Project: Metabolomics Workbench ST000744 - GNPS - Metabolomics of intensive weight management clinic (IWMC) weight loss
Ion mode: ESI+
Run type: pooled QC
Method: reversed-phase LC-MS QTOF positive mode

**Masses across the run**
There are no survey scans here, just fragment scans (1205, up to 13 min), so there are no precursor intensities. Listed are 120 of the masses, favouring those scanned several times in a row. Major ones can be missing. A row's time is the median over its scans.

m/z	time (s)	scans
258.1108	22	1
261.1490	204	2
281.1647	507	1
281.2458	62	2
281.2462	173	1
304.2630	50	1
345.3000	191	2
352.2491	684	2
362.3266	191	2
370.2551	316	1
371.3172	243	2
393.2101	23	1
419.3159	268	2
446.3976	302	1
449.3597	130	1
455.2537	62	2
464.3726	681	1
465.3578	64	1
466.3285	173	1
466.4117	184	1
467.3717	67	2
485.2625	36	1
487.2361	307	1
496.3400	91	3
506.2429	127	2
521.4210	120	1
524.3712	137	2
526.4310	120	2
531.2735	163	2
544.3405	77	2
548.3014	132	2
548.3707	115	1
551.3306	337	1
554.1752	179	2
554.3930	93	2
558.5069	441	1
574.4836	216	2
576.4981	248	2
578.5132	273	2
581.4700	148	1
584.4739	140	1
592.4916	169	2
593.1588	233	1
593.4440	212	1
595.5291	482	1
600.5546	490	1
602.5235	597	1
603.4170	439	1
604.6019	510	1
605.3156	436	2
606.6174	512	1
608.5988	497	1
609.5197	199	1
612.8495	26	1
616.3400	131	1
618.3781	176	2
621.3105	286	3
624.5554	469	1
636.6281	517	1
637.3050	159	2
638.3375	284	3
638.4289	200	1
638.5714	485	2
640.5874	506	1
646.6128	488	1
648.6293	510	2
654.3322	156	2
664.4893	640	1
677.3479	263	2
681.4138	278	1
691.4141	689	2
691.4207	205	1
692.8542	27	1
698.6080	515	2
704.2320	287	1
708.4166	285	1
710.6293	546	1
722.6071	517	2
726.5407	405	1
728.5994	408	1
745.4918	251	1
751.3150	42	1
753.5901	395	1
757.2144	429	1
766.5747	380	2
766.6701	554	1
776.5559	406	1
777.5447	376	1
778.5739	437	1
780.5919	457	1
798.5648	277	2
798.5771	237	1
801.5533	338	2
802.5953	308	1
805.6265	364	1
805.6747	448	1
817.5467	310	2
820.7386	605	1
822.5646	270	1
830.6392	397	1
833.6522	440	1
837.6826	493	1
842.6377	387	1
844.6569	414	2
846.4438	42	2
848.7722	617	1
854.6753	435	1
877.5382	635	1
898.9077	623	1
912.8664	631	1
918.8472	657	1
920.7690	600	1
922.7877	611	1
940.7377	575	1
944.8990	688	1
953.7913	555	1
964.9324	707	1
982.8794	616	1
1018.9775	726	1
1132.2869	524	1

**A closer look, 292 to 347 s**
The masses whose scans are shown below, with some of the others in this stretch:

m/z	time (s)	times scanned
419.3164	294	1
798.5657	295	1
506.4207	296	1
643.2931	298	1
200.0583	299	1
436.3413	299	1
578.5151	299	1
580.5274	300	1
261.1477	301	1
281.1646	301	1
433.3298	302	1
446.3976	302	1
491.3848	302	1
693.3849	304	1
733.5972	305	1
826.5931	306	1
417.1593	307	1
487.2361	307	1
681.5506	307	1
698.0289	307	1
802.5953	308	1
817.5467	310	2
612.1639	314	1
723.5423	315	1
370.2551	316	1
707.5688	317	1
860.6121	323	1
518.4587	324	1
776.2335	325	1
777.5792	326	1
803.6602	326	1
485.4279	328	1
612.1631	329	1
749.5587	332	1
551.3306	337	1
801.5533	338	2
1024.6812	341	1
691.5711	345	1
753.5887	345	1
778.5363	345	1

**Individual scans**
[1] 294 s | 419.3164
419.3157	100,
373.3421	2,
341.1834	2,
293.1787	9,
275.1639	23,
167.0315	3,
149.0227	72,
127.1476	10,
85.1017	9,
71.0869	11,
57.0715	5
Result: Likely Diisononyl phthalate, CC(C)CCCCCCOC(=O)c1ccccc1C(=O)OCCCCCCC(C)C or a close isomer (C26H42O4, [M+H]+). Estimated probability 0.76.
Fragment ions: 419.3157 C26H43O4+ (precursor); 275.1639 C17H23O3+; 149.0227 C8H5O3+; 127.1476 C9H19+; 85.1017 C6H13+

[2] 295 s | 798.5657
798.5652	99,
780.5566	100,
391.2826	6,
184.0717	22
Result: Likely formula C44H80NO9P ([M+H]+, ion C44H81NO9P+). Estimated probability 0.91.
Fragment ions: 798.5652 C44H81NO9P+ (precursor); 780.5566 C44H79NO8P+; 391.2826 C24H39O4+

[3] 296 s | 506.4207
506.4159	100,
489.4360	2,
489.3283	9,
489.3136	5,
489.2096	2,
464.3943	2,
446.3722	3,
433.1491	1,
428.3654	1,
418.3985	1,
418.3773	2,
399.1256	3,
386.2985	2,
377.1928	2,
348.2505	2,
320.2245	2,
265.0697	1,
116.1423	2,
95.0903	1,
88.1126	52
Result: Small ions: 88.1126 C5H14N+. Formula candidates: C31H56NO4+, score 0.30.

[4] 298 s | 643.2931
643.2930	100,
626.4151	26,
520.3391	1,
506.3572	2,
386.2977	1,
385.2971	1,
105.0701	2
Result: Ion formula C33H50NaO7P2+; adduct and structure open. Another ion of the same compound would help confirm this.

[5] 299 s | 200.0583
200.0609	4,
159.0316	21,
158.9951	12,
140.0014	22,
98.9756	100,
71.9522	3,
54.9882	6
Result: Likely calcium adduct ion: CaC7H14NO3+. Estimated probability 0.58.

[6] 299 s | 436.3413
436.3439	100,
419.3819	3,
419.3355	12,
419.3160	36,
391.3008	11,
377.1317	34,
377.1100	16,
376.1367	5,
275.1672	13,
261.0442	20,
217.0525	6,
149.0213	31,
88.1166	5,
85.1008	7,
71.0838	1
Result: Tentative composition C26H46NO4+.

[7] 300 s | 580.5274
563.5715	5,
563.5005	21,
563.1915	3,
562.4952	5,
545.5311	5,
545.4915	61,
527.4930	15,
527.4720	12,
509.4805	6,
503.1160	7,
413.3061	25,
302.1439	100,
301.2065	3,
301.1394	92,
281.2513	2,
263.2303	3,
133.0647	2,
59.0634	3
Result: Mass differences fit NH3 to 563.5005, H2O + NH3 to 545.4915.

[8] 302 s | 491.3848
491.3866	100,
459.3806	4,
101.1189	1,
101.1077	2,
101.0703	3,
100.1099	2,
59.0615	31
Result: Small ions: 101.1077 C5H13N2+, 101.0703 C4H9N2O+, 59.0615 C2H7N2+.

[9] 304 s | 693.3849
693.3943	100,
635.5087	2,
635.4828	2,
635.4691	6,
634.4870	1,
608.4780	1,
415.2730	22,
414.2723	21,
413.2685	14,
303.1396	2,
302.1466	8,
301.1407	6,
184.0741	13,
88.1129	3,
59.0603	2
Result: Small ions: 88.1129 C5H14N+, 59.0603 C2H7N2+.

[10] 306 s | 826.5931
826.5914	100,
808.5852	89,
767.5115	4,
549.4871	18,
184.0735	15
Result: Likely formula C46H84NO9P ([M+H]+, ion C46H85NO9P+). Estimated probability 0.74.
Fragment ions: 826.5914 C46H85NO9P+ (precursor); 808.5852 C46H83NO8P+; 549.4871 C35H65O4+; 184.0735 C5H15NO4P+

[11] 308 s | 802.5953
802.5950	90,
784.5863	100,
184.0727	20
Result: Tentatively the lipid PC 36:2;O (C44H84NO9P, [M+H]+). Estimated probability 0.76.
Fragment ions: 802.5950 C44H85NO9P+ (precursor); 784.5863 C44H83NO8P+; 184.0727 C5H15NO4P+

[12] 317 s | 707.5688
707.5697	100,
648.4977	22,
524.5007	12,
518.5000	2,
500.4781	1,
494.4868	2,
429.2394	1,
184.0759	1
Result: Mass differences fit C3H9N to 648.4977. Formula candidates: C38H80N2O7P+, score 0.23.

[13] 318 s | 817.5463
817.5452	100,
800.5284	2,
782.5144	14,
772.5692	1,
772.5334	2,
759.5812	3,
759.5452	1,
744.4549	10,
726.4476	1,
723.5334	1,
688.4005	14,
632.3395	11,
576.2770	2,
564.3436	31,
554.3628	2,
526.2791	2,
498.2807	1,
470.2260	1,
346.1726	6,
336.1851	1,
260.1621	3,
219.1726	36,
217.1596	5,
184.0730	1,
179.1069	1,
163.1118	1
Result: Likely formula C48H69N3O7 ([M+NH4]+, ion C48H73N4O7+). Estimated probability 0.74.
Fragment ions: 817.5452 C48H73N4O7+ (precursor); 782.5144 C48H68N3O6+; 744.4549 C44H62N3O7+; 564.3436 C33H46N3O5+; 554.3628 C37H48NO3+; 526.2791 C30H40NO7+; 217.1596 C15H21O+
Chance of each structure for C48H69N3O7 [M+NH4]+: CC(C)(C)c1cc(Cn2c(=O)n(Cc3cc(C(C)(C)C)c(O)c(C(C)(C)C)c3)c(=O)n(C(O)c3cc(C(C)(C)C)c(O)c(C(C)(C)C)c3)c2=O)cc(C(C)(C)C)c1O (in silico) (0.12); CC(C)(C)c1cc(Cn2c(=O)n(Cc3cc(C(C)(C)C)c(O)c(C(C)(C)C)c3)c(=O)n(Cc3cc(C(C)(C)C)c(O)c(C(C)(C)CO)c3)c2=O)cc(C(C)(C)C)c1O (in silico) (0.04); other (0.84)

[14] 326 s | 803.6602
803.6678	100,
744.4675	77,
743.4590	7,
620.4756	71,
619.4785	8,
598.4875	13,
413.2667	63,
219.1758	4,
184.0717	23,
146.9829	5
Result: Tentative composition C45H92N2O7P+. Estimated probability 0.65.
Fragment ions: 803.6678 C45H92N2O7P+ (precursor); 619.4785 C33H68N2O6P+; 219.1758 C15H23O+; 146.9829 C4H4O4P+

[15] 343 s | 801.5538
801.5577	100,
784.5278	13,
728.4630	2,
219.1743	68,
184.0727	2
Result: Tentatively Irganox 3114, CC(C)(C)c1cc(Cn2c(=O)n(Cc3cc(C(C)(C)C)c(O)c(C(C)(C)C)c3)c(=O)n(Cc3cc(C(C)(C)C)c(O)c(C(C)(C)C)c3)c2=O)cc(C(C)(C)C)c1O (C48H69N3O6, [M+NH4]+). Estimated probability 0.65.
Fragment ions: 801.5577 C48H73N4O6+ (precursor); 784.5278 C48H70N3O6+; 219.1743 C15H23O+
Chance of each structure for C48H69N3O6 [M+NH4]+: Irganox 3114, CC(C)(C)c1cc(Cn2c(=O)n(Cc3cc(C(C)(C)C)c(O)c(C(C)(C)C)c3)c(=O)n(Cc3cc(C(C)(C)C)c(O)c(C(C)(C)C)c3)c2=O)cc(C(C)(C)C)c1O (0.65); other (0.35)

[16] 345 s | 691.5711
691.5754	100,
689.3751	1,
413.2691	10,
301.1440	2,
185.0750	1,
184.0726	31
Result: Fragments are those of a sphingomyelin. Mass fits SM 33:0;O2, C38H79N2O6P, as [M+H]+.
Fragment ions: 691.5754 C38H80N2O6P+ (precursor); 184.0726 C5H15NO4P+

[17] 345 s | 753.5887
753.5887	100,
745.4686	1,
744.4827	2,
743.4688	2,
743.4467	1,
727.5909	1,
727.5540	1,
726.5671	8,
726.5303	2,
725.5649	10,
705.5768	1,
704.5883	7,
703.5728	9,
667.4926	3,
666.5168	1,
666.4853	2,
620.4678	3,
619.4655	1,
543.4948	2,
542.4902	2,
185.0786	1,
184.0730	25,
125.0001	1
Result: Tentatively the lipid SM 38:4;O2 (C43H81N2O6P, [M+H]+). Estimated probability 0.53.
Fragment ions: 753.5887 C43H82N2O6P+ (precursor); 726.5671 C41H79N2O6P+•; 703.5728 C39H80N2O6P+; 667.4926 C38H70NO6P+•; 666.4853 C38H69NO6P+; 184.0730 C5H15NO4P+

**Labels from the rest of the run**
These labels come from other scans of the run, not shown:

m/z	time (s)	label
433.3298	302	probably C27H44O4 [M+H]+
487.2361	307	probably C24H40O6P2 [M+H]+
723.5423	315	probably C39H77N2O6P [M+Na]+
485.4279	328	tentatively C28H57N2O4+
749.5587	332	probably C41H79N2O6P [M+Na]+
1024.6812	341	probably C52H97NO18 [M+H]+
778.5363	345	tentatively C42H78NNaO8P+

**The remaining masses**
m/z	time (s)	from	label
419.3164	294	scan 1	likely Diisononyl phthalate or an isomer, C26H42O4 [M+H]+, usually a lab contaminant
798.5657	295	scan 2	probably C44H80NO9P [M+H]+
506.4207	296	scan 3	no label
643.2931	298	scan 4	probably C33H50NaO7P2+
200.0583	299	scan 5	probably a calcium adduct ion
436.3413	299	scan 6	tentatively C26H46NO4+
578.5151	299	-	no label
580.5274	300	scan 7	no label
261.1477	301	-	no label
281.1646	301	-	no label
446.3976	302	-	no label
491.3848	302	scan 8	no label
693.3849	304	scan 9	no label
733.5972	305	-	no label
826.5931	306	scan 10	probably C46H84NO9P [M+H]+
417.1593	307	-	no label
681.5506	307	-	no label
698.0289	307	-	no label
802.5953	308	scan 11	tentatively PC 36:2;O, C44H84NO9P [M+H]+
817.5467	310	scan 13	probably C48H69N3O7 [M+NH4]+
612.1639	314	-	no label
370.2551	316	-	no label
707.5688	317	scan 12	no label
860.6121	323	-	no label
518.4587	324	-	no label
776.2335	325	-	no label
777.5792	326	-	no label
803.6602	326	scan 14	tentatively C45H92N2O7P+
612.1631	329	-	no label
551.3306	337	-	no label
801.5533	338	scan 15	tentatively Irganox 3114, C48H69N3O6 [M+NH4]+, usually a lab contaminant
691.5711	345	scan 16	SM 33:0;O2, C38H79N2O6P [M+H]+
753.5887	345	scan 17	tentatively SM 38:4;O2, C43H81N2O6P [M+H]+